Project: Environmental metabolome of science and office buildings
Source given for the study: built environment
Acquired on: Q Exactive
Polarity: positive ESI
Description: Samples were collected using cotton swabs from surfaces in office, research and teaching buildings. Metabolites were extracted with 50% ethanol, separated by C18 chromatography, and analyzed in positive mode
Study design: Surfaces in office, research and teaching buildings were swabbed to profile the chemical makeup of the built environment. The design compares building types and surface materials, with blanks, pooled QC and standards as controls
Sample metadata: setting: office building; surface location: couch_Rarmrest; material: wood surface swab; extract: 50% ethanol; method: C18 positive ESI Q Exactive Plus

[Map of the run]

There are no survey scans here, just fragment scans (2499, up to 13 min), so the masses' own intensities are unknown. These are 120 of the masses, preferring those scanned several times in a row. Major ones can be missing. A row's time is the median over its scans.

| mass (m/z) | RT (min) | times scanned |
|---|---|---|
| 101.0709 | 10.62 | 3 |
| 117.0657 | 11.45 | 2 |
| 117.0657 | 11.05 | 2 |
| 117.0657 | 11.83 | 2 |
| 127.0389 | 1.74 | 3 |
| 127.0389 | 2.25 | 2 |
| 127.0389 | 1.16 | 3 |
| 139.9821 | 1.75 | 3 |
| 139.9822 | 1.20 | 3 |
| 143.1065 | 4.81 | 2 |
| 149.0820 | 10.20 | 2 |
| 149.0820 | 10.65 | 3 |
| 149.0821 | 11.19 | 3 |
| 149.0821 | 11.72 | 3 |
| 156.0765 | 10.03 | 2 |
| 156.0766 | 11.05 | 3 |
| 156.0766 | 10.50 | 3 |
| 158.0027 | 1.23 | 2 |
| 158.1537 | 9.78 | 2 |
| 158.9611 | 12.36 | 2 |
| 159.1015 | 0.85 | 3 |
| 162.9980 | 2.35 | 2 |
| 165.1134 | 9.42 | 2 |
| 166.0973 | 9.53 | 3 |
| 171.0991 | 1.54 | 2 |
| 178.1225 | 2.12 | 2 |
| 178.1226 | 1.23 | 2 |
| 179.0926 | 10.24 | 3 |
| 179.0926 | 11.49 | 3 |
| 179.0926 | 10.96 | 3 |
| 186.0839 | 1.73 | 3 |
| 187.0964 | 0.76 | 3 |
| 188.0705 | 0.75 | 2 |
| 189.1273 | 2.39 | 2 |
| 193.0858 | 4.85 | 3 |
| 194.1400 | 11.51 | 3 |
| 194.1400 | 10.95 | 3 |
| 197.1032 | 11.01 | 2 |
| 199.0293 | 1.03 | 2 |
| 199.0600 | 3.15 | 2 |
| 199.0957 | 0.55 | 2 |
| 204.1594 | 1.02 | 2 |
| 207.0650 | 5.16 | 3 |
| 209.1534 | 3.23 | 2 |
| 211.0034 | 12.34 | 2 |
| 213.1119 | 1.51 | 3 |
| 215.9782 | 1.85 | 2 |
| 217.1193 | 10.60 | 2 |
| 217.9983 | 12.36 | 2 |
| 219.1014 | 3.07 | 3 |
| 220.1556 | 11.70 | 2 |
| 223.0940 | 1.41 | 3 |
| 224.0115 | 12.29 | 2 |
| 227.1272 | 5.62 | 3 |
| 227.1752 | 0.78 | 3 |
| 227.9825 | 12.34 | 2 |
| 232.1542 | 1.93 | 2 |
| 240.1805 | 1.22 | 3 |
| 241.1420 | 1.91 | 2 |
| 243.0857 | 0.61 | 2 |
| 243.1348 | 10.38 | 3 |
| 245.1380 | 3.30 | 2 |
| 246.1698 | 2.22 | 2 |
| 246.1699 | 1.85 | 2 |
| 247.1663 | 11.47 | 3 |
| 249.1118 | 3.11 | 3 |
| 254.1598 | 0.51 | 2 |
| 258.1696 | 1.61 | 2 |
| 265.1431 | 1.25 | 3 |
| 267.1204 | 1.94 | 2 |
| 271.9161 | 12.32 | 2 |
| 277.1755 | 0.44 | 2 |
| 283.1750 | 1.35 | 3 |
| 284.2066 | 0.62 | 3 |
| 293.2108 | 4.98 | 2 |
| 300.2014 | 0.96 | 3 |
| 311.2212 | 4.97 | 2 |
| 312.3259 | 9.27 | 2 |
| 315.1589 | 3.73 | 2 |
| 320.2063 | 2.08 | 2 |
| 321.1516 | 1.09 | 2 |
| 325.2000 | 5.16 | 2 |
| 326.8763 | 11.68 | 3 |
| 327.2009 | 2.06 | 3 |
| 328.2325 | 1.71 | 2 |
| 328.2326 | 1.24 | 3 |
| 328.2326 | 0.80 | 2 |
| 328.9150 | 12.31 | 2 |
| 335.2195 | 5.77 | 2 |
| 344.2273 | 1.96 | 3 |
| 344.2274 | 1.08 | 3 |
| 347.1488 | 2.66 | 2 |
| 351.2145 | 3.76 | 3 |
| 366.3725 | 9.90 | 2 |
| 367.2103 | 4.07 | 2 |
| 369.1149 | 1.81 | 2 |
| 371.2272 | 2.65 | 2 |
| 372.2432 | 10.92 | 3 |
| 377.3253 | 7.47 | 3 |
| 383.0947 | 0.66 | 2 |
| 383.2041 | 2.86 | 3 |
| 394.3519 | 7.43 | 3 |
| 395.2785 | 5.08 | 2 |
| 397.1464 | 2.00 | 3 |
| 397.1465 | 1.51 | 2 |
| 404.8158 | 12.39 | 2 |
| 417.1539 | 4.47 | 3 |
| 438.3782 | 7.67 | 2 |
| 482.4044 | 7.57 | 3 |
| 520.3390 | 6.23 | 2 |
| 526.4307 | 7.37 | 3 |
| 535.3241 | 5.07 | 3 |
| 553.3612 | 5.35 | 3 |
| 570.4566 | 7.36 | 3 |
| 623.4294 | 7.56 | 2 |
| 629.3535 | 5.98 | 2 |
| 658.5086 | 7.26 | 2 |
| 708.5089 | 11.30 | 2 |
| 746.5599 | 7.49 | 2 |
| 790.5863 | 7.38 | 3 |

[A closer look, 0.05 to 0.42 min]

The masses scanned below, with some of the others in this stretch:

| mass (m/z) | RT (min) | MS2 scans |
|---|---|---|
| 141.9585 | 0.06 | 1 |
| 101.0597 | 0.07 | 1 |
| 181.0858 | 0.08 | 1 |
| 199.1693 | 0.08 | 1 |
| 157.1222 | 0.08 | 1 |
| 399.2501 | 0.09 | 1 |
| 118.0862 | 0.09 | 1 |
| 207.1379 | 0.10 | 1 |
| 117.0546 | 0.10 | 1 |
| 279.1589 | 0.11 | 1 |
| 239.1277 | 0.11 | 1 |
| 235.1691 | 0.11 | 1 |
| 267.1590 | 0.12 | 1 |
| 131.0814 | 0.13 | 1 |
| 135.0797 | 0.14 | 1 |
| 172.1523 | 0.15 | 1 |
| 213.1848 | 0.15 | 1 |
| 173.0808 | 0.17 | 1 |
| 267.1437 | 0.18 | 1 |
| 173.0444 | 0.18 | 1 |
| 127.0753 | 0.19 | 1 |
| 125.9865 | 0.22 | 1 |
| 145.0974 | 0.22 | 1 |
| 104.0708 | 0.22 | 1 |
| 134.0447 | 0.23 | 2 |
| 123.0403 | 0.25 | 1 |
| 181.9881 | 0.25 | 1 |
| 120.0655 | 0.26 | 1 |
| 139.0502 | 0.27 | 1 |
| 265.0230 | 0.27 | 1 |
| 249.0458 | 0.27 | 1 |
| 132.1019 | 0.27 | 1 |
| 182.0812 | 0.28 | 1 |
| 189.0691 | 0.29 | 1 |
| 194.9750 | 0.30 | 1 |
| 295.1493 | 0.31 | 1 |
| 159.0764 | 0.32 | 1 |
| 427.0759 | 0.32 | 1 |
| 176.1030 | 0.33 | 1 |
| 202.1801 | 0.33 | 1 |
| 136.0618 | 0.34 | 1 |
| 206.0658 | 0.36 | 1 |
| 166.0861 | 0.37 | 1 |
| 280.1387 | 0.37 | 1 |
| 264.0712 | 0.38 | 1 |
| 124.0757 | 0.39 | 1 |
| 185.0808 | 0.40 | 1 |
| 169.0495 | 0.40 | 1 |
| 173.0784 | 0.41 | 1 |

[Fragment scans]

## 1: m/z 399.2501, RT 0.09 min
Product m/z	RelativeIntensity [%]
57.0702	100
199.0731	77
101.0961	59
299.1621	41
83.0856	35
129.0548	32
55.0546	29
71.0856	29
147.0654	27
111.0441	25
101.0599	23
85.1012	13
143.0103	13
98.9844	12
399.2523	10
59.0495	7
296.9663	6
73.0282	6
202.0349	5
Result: Tri(butoxyethyl)phosphate, CCCCOCCOP(=O)(OCCOCCCC)OCCOCCCC or a close isomer (C18H39O7P, [M+H]+). Class: Organic phosphoric acids and derivatives.
Peaks:
  55.0546 C4H7+
  57.0702 C4H9+
  59.0495 C3H7O+
  71.0856 C5H11+
  73.0282 C3H5O2+
  83.0856 C6H11+
  85.1012 C6H13+
  98.9844 H4O4P+
  101.0599 C5H9O2+
  101.0961 C6H13O+
  111.0441 C6H7O2+
  129.0548 C6H9O3+
  143.0103 C2H8O5P+
  147.0654 C6H11O4+
  199.0731 C6H16O5P+
  299.1621 C12H28O6P+ (C6H12O lost)
  399.2523 C18H40O7P+ precursor
Structure candidates for C18H39O7P [M+H]+, most likely first:
  Tri(butoxyethyl)phosphate, CCCCOCCOP(=O)(OCCOCCCC)OCCOCCCC 48%
  other 52%

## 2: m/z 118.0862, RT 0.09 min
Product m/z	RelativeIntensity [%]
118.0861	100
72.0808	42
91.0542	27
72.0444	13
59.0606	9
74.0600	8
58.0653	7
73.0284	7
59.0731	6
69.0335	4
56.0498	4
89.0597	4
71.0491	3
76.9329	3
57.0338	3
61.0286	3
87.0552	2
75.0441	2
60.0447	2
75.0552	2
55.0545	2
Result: The ion is C5H12NO2+.
Peaks:
  55.0545 C4H7+ (CH5NO2 lost)
  56.0498 C3H6N+ (C2H6O2 lost)
  57.0338 C3H5O+ (C2H7NO lost)
  58.0653 C3H8N+ (C2H4O2 lost)
  60.0447 C2H6NO+ (C3H6O lost)
  61.0286 C2H5O2+ (C3H7N lost)
  69.0335 C4H5O+
  71.0491 C4H7O+ (CH5NO lost)
  72.0444 C3H6NO+ (C2H6O lost)
  72.0808 C4H10N+ (CH2O2 lost)
  73.0284 C3H5O2+ (C2H7N lost)
  74.0600 C3H8NO+ (C2H4O lost)
  75.0441 C3H7O2+ (C2H5N lost)
  89.0597 C4H9O2+ (CH3N lost)
  118.0861 C5H12NO2+ precursor

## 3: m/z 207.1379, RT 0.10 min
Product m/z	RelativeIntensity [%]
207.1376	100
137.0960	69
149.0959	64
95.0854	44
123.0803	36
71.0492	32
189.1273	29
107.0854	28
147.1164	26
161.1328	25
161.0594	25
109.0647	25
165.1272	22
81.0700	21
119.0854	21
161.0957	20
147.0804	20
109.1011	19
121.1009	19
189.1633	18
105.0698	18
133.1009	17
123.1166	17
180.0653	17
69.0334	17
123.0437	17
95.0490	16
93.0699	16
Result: The ion is C13H19O2+.
Peaks:
  69.0334 C4H5O+ (C9H14O lost)
  71.0492 C4H7O+ (C9H12O lost)
  81.0700 C6H9+ (C7H10O2 lost)
  93.0699 C7H9+ (C6H10O2 lost)
  95.0490 C6H7O+ (C7H12O lost)
  95.0854 C7H11+ (C6H8O2 lost)
  105.0698 C8H9+ (C5H10O2 lost)
  107.0854 C8H11+ (C5H8O2 lost)
  109.0647 C7H9O+ (C6H10O lost)
  109.1011 C8H13+ (C5H6O2 lost)
  119.0854 C9H11+ (C4H8O2 lost)
  121.1009 C9H13+ (C4H6O2 lost)
  123.0437 C7H7O2+ (C6H12 lost)
  123.0803 C8H11O+ (C5H8O lost)
  123.1166 C9H15+ (C4H4O2 lost)
  133.1009 C10H13+ (C3H6O2 lost)
  137.0960 C9H13O+ (C4H6O lost)
  147.0804 C10H11O+ (C3H8O lost)
  147.1164 C11H15+ (C2H4O2 lost)
  149.0959 C10H13O+ (C3H6O lost)
  161.0957 C11H13O+ (C2H6O lost)
  161.1328 C12H17+ (CH2O2 lost)
  165.1272 C11H17O+ (C2H2O lost)
  189.1273 C13H17O+ (H2O lost)
  207.1376 C13H19O2+ precursor

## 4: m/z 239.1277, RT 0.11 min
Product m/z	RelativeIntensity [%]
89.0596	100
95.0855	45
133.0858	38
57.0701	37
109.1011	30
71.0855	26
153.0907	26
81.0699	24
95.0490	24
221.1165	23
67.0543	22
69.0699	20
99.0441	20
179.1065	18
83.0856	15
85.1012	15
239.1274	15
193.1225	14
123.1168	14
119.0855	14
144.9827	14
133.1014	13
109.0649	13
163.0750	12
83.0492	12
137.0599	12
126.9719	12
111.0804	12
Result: Likely formula C13H18O4 ([M+H]+, ion C13H19O4+).
Peaks:
  57.0701 C4H9+ (C9H10O4 lost)
  67.0543 C5H7+ (C8H12O4 lost)
  69.0699 C5H9+ (C8H10O4 lost)
  71.0855 C5H11+ (C8H8O4 lost)
  81.0699 C6H9+ (C7H10O4 lost)
  83.0492 C5H7O+ (C8H12O3 lost)
  83.0856 C6H11+ (C7H8O4 lost)
  85.1012 C6H13+ (C7H6O4 lost)
  89.0596 C4H9O2+ (C9H10O2 lost)
  95.0490 C6H7O+ (C7H12O3 lost)
  95.0855 C7H11+ (C6H8O4 lost)
  99.0441 C5H7O2+ (C8H12O2 lost)
  109.0649 C7H9O+ (C6H10O3 lost)
  109.1011 C8H13+ (C5H6O4 lost)
  111.0804 C7H11O+ (C6H8O3 lost)
  119.0855 C9H11+ (C4H8O4 lost)
  123.1168 C9H15+ (C4H4O4 lost)
  133.0858 C6H13O3+ (C7H6O lost)
  133.1014 C10H13+ (C3H6O4 lost)
  137.0599 C8H9O2+ (C5H10O2 lost)
  153.0907 C9H13O2+ (C4H6O2 lost)
  163.0750 C10H11O2+ (C3H8O2 lost)
  179.1065 C11H15O2+ (C2H4O2 lost)
  193.1225 C12H17O2+ (CH2O2 lost)
  221.1165 C13H17O3+ (H2O lost)
  239.1274 C13H19O4+ precursor

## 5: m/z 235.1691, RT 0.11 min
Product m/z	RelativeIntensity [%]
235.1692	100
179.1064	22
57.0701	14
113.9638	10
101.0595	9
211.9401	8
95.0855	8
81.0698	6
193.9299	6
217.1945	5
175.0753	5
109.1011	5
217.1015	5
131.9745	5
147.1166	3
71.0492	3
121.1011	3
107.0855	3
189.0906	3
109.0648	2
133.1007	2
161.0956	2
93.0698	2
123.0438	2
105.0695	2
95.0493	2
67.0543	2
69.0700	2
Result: The ion is C15H23O2+.
Peaks:
  57.0701 C4H9+ (C11H14O2 lost)
  67.0543 C5H7+ (C10H16O2 lost)
  69.0700 C5H9+ (C10H14O2 lost)
  71.0492 C4H7O+ (C11H16O lost)
  81.0698 C6H9+ (C9H14O2 lost)
  93.0698 C7H9+ (C8H14O2 lost)
  95.0493 C6H7O+ (C9H16O lost)
  95.0855 C7H11+ (C8H12O2 lost)
  101.0595 C5H9O2+ (C10H14 lost)
  105.0695 C8H9+ (C7H14O2 lost)
  107.0855 C8H11+ (C7H12O2 lost)
  109.0648 C7H9O+ (C8H14O lost)
  109.1011 C8H13+ (C7H10O2 lost)
  121.1011 C9H13+ (C6H10O2 lost)
  123.0438 C7H7O2+ (C8H16 lost)
  133.1007 C10H13+ (C5H10O2 lost)
  147.1166 C11H15+ (C4H8O2 lost)
  161.0956 C11H13O+ (C4H10O lost)
  179.1064 C11H15O2+ (C4H8 lost)
  235.1692 C15H23O2+ precursor
Structure candidates for C15H22O2 [M+H]+, most likely first:
  Polygodial, CC1(C)CCCC2(C)C(C=O)C(C=O)=CCC12 25%
  other 75%

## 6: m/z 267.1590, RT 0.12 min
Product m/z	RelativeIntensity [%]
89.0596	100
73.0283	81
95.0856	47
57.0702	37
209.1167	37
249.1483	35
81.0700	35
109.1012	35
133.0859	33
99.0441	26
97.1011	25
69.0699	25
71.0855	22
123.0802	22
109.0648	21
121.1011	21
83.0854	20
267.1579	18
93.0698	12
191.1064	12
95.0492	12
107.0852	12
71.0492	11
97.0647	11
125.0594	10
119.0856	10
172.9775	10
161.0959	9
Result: The ion is C15H23O4+.
Peaks:
  57.0702 C4H9+
  69.0699 C5H9+ (C10H14O4 lost)
  71.0492 C4H7O+ (C11H16O3 lost)
  71.0855 C5H11+ (C10H12O4 lost)
  73.0283 C3H5O2+ (C12H18O2 lost)
  81.0700 C6H9+ (C9H14O4 lost)
  83.0854 C6H11+ (C9H12O4 lost)
  93.0698 C7H9+ (C8H14O4 lost)
  95.0492 C6H7O+ (C9H16O3 lost)
  95.0856 C7H11+ (C8H12O4 lost)
  97.0647 C6H9O+ (C9H14O3 lost)
  97.1011 C7H13+ (C8H10O4 lost)
  99.0441 C5H7O2+ (C10H16O2 lost)
  107.0852 C8H11+ (C7H12O4 lost)
  109.0648 C7H9O+ (C8H14O3 lost)
  109.1012 C8H13+ (C7H10O4 lost)
  119.0856 C9H11+ (C6H12O4 lost)
  121.1011 C9H13+ (C6H10O4 lost)
  123.0802 C8H11O+ (C7H12O3 lost)
  125.0594 C7H9O2+ (C8H14O2 lost)
  161.0959 C11H13O+ (C4H10O3 lost)
  191.1064 C12H15O2+ (C3H8O2 lost)
  209.1167 C12H17O3+ (C3H6O lost)
  249.1483 C15H21O3+ (H2O lost)
  267.1579 C15H23O4+ precursor

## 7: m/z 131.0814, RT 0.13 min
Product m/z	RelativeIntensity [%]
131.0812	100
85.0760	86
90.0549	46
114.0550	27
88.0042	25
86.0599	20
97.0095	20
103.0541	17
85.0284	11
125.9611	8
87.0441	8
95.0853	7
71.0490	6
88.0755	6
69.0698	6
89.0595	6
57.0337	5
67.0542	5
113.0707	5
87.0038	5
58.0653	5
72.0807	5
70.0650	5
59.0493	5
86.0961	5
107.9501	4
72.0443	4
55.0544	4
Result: The ion is C5H11N2O2+.
Peaks:
  55.0544 C4H7+ (CH4N2O2 lost)
  57.0337 C3H5O+ (C2H6N2O lost)
  58.0653 C3H8N+ (C2H3NO2 lost)
  59.0493 C3H7O+ (C2H4N2O lost)
  70.0650 C4H8N+ (CH3NO2 lost)
  71.0490 C4H7O+ (CH4N2O lost)
  72.0443 C3H6NO+ (C2H5NO lost)
  72.0807 C4H10N+ (CHNO2 lost)
  85.0284 C4H5O2+ (CH6N2 lost)
  85.0760 C4H9N2+ (CH2O2 lost)
  86.0599 C4H8NO+ (CH3NO lost)
  87.0441 C4H7O2+ (CH4N2 lost)
  88.0755 C4H10NO+ (HNCO lost)
  89.0595 C4H9O2+ (CH2N2 lost)
  90.0549 C3H8NO2+ (C2H3N lost)
  113.0707 C5H9N2O+ (H2O lost)
  114.0550 C5H8NO2+ (NH3 lost)
  131.0812 C5H11N2O2+ precursor

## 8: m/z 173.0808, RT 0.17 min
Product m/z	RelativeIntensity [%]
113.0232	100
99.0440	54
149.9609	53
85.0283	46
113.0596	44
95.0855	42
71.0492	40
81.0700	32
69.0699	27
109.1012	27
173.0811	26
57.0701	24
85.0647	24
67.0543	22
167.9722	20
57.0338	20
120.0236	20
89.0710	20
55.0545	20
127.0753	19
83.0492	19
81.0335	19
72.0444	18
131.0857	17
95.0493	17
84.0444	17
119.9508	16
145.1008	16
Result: Likely formula C8H12O4 ([M+H]+, ion C8H13O4+).
Peaks:
  55.0545 C4H7+ (C4H6O4 lost)
  57.0338 C3H5O+ (C5H8O3 lost)
  57.0701 C4H9+ (C4H4O4 lost)
  67.0543 C5H7+ (C3H6O4 lost)
  69.0699 C5H9+ (C3H4O4 lost)
  71.0492 C4H7O+ (C4H6O3 lost)
  81.0335 C5H5O+ (C3H8O3 lost)
  81.0700 C6H9+ (C2H4O4 lost)
  83.0492 C5H7O+ (C3H6O3 lost)
  85.0283 C4H5O2+ (C4H8O2 lost)
  85.0647 C5H9O+ (C3H4O3 lost)
  95.0493 C6H7O+ (C2H6O3 lost)
  95.0855 C7H11+ (CH2O4 lost)
  99.0440 C5H7O2+ (C3H6O2 lost)
  113.0232 C5H5O3+ (C3H8O lost)
  113.0596 C6H9O2+ (C2H4O2 lost)
  127.0753 C7H11O2+ (CH2O2 lost)
  173.0811 C8H13O4+ precursor

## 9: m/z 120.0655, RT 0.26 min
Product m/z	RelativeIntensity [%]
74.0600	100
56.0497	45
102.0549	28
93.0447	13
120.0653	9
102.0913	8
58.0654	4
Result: Likely formula C4H9NO3 ([M+H]+, ion C4H10NO3+). Class: Carboxylic acids and derivatives.
Peaks:
  56.0497 C3H6N+ (CH2O2 + H2O lost)
  58.0654 C3H8N+ (CH2O3 lost)
  74.0600 C3H8NO+ (CH2O2 lost)
  102.0549 C4H8NO2+ (H2O lost)
  120.0653 C4H10NO3+ precursor
Structure candidates for C4H9NO3 [M+H]+, most likely first:
  threonine, CC(O)C(N)C(=O)O 16%
  other 84%

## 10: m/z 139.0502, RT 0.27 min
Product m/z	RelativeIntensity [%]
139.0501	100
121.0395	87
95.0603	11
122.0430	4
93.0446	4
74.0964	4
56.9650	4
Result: [M+H]+ of Urocanic acid (C6H6N2O2); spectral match. O=C(O)C=Cc1c[nH]cn1.
Peaks:
  93.0446 C5H5N2+ (CH2O2 lost)
  95.0603 C5H7N2+ (CO2 lost)
  121.0395 C6H5N2O+ (H2O lost)
  139.0501 C6H7N2O2+ precursor

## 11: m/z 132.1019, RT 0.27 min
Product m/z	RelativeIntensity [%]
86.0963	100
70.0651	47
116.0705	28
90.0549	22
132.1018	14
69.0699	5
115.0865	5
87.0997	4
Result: The ion is C6H14NO2+.
Peaks:
  69.0699 C5H9+ (CH5NO2 lost)
  70.0651 C4H8N+ (C2H6O2 lost)
  86.0963 C5H12N+ (CH2O2 lost)
  90.0549 C3H8NO2+ (C3H6 lost)
  116.0705 C5H10NO2+ (CH4 lost)
  132.1018 C6H14NO2+ precursor

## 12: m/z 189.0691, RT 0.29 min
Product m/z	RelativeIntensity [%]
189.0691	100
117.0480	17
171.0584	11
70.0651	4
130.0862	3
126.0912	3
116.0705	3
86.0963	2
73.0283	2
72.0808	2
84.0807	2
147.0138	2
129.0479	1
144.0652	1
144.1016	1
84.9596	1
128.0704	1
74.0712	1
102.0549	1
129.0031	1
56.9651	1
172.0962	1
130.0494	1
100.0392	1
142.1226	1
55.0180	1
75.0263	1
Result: Best ion formula, uncertain: C7H13N2O2S+.
Peaks:
  55.0180 C3H3O+ (C4H10N2OS lost)
  70.0651 C4H8N+ (C3H5NO2S lost)
  72.0808 C4H10N+ (C3H3NO2S lost)
  73.0283 C3H5O2+ (C4H8N2S lost)
  75.0263 C3H7S+ (C4H6N2O2 lost)
  84.0807 C5H10N+ (C2H3NO2S lost)
  86.0963 C5H12N+ (C2HNO2S lost)
  100.0392 C4H6NO2+ (C3H7NS lost)
  102.0549 C4H8NO2+ (C3H5NS lost)
  116.0705 C5H10NO2+ (C2H3NS lost)
  117.0480 C4H9N2S+ (C3H4O2 lost)
  126.0912 C7H12NO+ (HNOS lost)
  128.0704 C6H10NO2+ (CH3NS lost)
  129.0479 C5H9N2S+ (C2H4O2 lost)
  130.0862 C6H12NO2+ (CHNS lost)
  171.0584 C7H11N2OS+ (H2O lost)
  189.0691 C7H13N2O2S+ precursor

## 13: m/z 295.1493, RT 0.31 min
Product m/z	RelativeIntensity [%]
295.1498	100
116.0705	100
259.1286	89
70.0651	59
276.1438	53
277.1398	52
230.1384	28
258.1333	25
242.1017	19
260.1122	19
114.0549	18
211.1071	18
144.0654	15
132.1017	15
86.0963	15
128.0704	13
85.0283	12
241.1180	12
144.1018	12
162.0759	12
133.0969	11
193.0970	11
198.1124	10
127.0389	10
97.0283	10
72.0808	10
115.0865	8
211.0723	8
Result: Likely formula C11H22N2O7 ([M+H]+, ion C11H23N2O7+).
Peaks:
  70.0651 C4H8N+
  72.0808 C4H10N+
  85.0283 C4H5O2+
  86.0963 C5H12N+
  97.0283 C5H5O2+
  114.0549 C5H8NO2+ (C6H15NO5 lost)
  115.0865 C5H11N2O+ (C6H12O6 lost)
  116.0705 C5H10NO2+ (C6H13NO5 lost)
  127.0389 C6H7O3+
  128.0704 C6H10NO2+ (C5H13NO5 lost)
  132.1017 C6H14NO2+ (C5H9NO5 lost)
  133.0969 C5H13N2O2+ (C6H10O5 lost)
  144.0654 C6H10NO3+ (C5H13NO4 lost)
  144.1018 C7H14NO2+ (C4H9NO5 lost)
  162.0759 C6H12NO4+ (C5H11NO3 lost)
  193.0970 C10H13N2O2+
  198.1124 C10H16NO3+
  211.1071 C10H15N2O3+
  241.1180 C11H17N2O4+ (3 H2O lost)
  242.1017 C11H16NO5+ (2 H2O + NH3 lost)
  259.1286 C11H19N2O5+ (2 H2O lost)
  260.1122 C11H18NO6+ (H2O + NH3 lost)
  277.1398 C11H21N2O6+ (H2O lost)
  295.1498 C11H23N2O7+ precursor
Structure candidates for C11H22N2O7 [M+H]+, most likely first:
  NCCCC(NCC(=O)C(O)C(O)C(O)CO)C(=O)O 15%
  NC(CCCNCC(=O)C(O)C(O)C(O)CO)C(=O)O (in silico) 12%
  NC(CCCNCC1(O)OCC(O)C(O)C1O)C(=O)O 4%
  other 69%

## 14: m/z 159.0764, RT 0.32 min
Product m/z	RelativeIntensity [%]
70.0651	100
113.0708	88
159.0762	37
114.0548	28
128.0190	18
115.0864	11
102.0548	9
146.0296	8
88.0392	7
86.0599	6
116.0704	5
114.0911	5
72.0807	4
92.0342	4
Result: The ion is C6H11N2O3+.
Peaks:
  70.0651 C4H8N+ (C2H3NO3 lost)
  72.0807 C4H10N+ (C2HNO3 lost)
  86.0599 C4H8NO+ (C2H3NO2 lost)
  88.0392 C3H6NO2+ (C3H5NO lost)
  92.0342 C2H6NO3+ (C4H5N lost)
  102.0548 C4H8NO2+ (C2H3NO lost)
  113.0708 C5H9N2O+ (CH2O2 lost)
  114.0548 C5H8NO2+ (CH3NO lost)
  115.0864 C5H11N2O+ (CO2 lost)
  116.0704 C5H10NO2+ (HNCO lost)
  159.0762 C6H11N2O3+ precursor

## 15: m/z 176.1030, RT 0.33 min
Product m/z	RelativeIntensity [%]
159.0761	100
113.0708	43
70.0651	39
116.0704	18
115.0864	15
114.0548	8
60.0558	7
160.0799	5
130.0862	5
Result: Citrulline, C6H13N3O3, [M+H]+, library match (level 2). SMILES NC(=O)NCCCC(N)C(=O)O.
Peaks:
  70.0651 C4H8N+ (C2H6N2O3 lost)
  113.0708 C5H9N2O+ (CH5NO2 lost)
  114.0548 C5H8NO2+ (CH6N2O lost)
  115.0864 C5H11N2O+ (CH3NO2 lost)
  116.0704 C5H10NO2+ (*CCCC(N)C(=O)O)
  159.0761 C6H11N2O3+ (NH3 lost)

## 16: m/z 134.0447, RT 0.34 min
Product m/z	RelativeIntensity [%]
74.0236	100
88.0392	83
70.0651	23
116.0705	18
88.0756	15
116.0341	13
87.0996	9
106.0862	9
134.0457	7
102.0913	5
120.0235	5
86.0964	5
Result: Best structure, with high confidence: Aspartic acid, NC(CC(=O)O)C(=O)O (C4H7NO4, [M+H]+). Class: Carboxylic acids and derivatives.
Peaks:
  74.0236 C2H4NO2+ (C2H4O2 lost)
  88.0392 C3H6NO2+ (CH2O2 lost)
  116.0341 C4H6NO3+ (H2O lost)
  134.0457 C4H8NO4+ precursor
Structure candidates for C4H7NO4 [M+H]+, most likely first:
  Aspartic acid, NC(CC(=O)O)C(=O)O 95%
  other 5%

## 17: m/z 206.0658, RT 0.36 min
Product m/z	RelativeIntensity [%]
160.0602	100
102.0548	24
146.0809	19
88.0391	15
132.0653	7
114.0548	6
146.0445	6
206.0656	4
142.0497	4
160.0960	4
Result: Likely formula C7H11NO6 ([M+H]+, ion C7H12NO6+). Class: Carboxylic acids and derivatives.
Peaks:
  88.0391 C3H6NO2+ (C4H6O4 lost)
  102.0548 C4H8NO2+ (C3H4O4 lost)
  114.0548 C5H8NO2+ (C2H4O4 lost)
  132.0653 C5H10NO3+ (C2H2O3 lost)
  142.0497 C6H8NO3+ (CH2O2 + H2O lost)
  146.0445 C5H8NO4+ (C2H4O2 lost)
  160.0602 C6H10NO4+ (CH2O2 lost)
  206.0656 C7H12NO6+ precursor
Structure candidates for C7H11NO6 [M+H]+, most likely first:
  2-[bis(carboxymethyl)amino]propanoic acid, CC(C(=O)O)N(CC(=O)O)CC(=O)O 21%
  N-(2-Carboxyethyl)iminodiacetic acid, O=C(O)CCN(CC(=O)O)CC(=O)O 10%
  other 69%

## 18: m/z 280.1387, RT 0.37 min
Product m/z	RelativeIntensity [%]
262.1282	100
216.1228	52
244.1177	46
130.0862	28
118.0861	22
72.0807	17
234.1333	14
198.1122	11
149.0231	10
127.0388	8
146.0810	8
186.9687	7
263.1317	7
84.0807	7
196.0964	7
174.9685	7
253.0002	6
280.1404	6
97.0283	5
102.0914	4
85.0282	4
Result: Likely formula C11H21NO7 ([M+H]+, ion C11H22NO7+). Class: Carboxylic acids and derivatives.
Peaks:
  72.0807 C4H10N+
  84.0807 C5H10N+ (C6H12O7 lost)
  85.0282 C4H5O2+ (C7H17NO5 lost)
  97.0283 C5H5O2+
  102.0914 C5H12NO+ (C6H10O6 lost)
  118.0861 C5H12NO2+ (C6H10O5 lost)
  127.0388 C6H7O3+
  130.0862 C6H12NO2+ (C5H10O5 lost)
  146.0810 C6H12NO3+ (C5H10O4 lost)
  149.0231 C8H5O3+
  196.0964 C10H14NO3+
  198.1122 C10H16NO3+
  216.1228 C10H18NO4+ (CH2O2 + H2O lost)
  234.1333 C10H20NO5+ (CH2O2 lost)
  244.1177 C11H18NO5+ (2 H2O lost)
  262.1282 C11H20NO6+ (H2O lost)
  280.1404 C11H22NO7+ precursor
Structure candidates for C11H21NO7 [M+H]+, most likely first:
  N-(1-Deoxy-1-fructosyl)valine, CC(C)C(NCC1(O)OC(CO)C(O)C1O)C(=O)O 16%
  CC(C)C(NCC(=O)C(O)C(O)C(O)CO)C(=O)O 8%
  N-(1-deoxy-fructopyranos-1-yl)-valine betaine, CC(C)C(NCC1(O)OCC(O)C(O)C1O)C(=O)O 7%
  other 69%

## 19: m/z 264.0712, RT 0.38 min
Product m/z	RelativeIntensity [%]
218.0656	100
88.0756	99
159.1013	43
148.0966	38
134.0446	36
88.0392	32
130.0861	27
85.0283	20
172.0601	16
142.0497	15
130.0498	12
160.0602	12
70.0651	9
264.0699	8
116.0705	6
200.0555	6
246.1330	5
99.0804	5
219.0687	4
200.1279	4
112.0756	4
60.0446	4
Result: [M+H]+ of C9H13NO8; best candidate, uncertain: 2-[bis(carboxymethyl)amino]pentanedioic acid, O=C(O)CCC(C(=O)O)N(CC(=O)O)CC(=O)O.
Peaks:
  60.0446 C2H6NO+
  70.0651 C4H8N+ (C5H6O8 lost)
  85.0283 C4H5O2+ (C5H9NO6 lost)
  88.0392 C3H6NO2+ (C6H8O6 lost)
  88.0756 C4H10NO+ (C5H4O7 lost)
  99.0804 C6H11O+ (C3H3NO7 lost)
  112.0756 C6H10NO+ (C3H4O7 lost)
  116.0705 C5H10NO2+ (C4H4O6 lost)
  130.0498 C5H8NO3+ (C4H6O5 lost)
  130.0861 C6H12NO2+ (C3H2O6 lost)
  134.0446 C4H8NO4+ (C5H6O4 lost)
  142.0497 C6H8NO3+ (C3H6O5 lost)
  148.0966 C6H14NO3+ (C3O5 lost)
  160.0602 C6H10NO4+ (C3H4O4 lost)
  172.0601 C7H10NO4+ (C2H4O4 lost)
  200.0555 C8H10NO5+ (CH2O2 + H2O lost)
  218.0656 C8H12NO6+ (CH2O2 lost)
  264.0699 C9H14NO8+ precursor
Structure candidates for C9H13NO8 [M+H]+, most likely first:
  2-[bis(carboxymethyl)amino]pentanedioic acid, O=C(O)CCC(C(=O)O)N(CC(=O)O)CC(=O)O 65%
  2-[bis(formyloxymethyl)amino]pentanedioic acid, O=COCN(COC=O)C(CCC(=O)O)C(=O)O 6%
  2-[bis(carboxymethyl)amino]-4-formyloxybutanoic acid, O=COCCC(C(=O)O)N(CC(=O)O)CC(=O)O 4%
  other 25%

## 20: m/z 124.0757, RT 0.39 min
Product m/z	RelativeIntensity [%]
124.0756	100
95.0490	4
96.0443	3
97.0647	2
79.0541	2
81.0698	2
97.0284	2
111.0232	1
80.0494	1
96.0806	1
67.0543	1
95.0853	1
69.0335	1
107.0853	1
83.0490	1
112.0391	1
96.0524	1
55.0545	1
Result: The ion is C7H10NO+.
Peaks:
  55.0545 C4H7+ (C3H3NO lost)
  67.0543 C5H7+ (C2H3NO lost)
  69.0335 C4H5O+ (C3H5N lost)
  79.0541 C6H7+ (CH3NO lost)
  80.0494 C5H6N+ (C2H4O lost)
  81.0698 C6H9+ (HNCO lost)
  83.0490 C5H7O+ (C2H3N lost)
  95.0490 C6H7O+ (CH3N lost)
  96.0443 C5H6NO+ (C2H4 lost)
  96.0806 C6H10N+ (CO lost)
  97.0647 C6H9O+ (HCN lost)
  124.0756 C7H10NO+ precursor

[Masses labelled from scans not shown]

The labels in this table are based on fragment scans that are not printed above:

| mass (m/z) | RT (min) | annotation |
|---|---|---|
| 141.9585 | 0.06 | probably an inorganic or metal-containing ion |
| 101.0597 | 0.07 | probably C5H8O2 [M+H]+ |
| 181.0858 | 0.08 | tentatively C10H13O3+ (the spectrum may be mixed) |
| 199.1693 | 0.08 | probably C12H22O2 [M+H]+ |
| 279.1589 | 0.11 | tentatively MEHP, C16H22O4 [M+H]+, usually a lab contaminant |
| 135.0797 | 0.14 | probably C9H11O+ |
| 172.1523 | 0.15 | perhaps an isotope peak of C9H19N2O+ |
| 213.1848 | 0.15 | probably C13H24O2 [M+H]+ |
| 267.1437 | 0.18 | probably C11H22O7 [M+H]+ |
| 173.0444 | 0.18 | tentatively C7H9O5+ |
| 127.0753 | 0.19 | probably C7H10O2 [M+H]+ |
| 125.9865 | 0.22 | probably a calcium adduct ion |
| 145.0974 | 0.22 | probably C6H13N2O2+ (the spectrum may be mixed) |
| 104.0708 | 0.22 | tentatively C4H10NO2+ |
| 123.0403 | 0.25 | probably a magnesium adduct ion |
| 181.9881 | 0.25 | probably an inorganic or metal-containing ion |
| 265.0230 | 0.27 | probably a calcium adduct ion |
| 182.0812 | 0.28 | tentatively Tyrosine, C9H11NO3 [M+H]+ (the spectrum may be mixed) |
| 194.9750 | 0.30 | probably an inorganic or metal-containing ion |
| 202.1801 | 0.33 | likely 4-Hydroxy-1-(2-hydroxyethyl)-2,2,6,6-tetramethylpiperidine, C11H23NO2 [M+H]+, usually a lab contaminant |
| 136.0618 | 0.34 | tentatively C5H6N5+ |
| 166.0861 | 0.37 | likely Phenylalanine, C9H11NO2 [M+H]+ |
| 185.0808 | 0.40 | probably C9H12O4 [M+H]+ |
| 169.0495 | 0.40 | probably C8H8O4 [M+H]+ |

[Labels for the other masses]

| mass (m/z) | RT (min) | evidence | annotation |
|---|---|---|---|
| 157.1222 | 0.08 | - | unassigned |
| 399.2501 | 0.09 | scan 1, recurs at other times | Tri(butoxyethyl)phosphate or an isomer, C18H39O7P [M+H]+, usually a lab contaminant (perhaps background, or a peak's tail) |
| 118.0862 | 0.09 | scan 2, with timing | probably [M+NH4]+ of the molecule that gives 101.0597 (C5H8O2) |
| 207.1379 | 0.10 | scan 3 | C13H19O2+ |
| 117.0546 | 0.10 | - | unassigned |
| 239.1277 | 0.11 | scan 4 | probably C13H18O4 [M+H]+ |
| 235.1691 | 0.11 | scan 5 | C15H23O2+ |
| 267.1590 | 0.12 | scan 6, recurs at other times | C15H23O4+ (perhaps background, or a peak's tail) |
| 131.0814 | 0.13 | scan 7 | C5H11N2O2+ |
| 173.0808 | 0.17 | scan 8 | probably C8H12O4 [M+H]+ |
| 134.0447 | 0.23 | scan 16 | Aspartic acid, C4H7NO4 [M+H]+ |
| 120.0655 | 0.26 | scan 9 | probably C4H9NO3 [M+H]+ |
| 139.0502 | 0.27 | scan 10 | putatively Urocanic acid, C6H6N2O2 [M+H]+ |
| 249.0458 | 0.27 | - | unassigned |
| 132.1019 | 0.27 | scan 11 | C6H14NO2+ |
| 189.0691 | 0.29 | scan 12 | tentatively C7H13N2O2S+ |
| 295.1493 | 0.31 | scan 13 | probably C11H22N2O7 [M+H]+ |
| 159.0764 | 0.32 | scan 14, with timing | probably [M+H-NH3]+ of the molecule that gives 176.1030 (putatively Citrulline) |
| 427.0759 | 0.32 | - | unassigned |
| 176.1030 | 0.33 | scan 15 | putatively Citrulline, C6H13N3O3 [M+H]+ |
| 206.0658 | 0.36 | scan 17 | probably C7H11NO6 [M+H]+ |
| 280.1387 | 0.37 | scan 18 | probably C11H21NO7 [M+H]+ |
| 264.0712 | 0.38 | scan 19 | tentatively 2-[bis(carboxymethyl)amino]pentanedioic acid, C9H13NO8 [M+H]+ |
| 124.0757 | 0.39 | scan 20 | C7H10NO+ |
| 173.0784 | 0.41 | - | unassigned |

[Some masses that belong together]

- At 0.07 min, 2 masses probably come from one molecule, C5H8O2: 101.0597 [M+H]+ and 118.0862 [M+NH4]+.
- At 0.33 min, 2 masses probably come from one molecule, putatively Citrulline (C6H13N3O3): 176.1030 [M+H]+ and 159.0764 [M+H-NH3]+.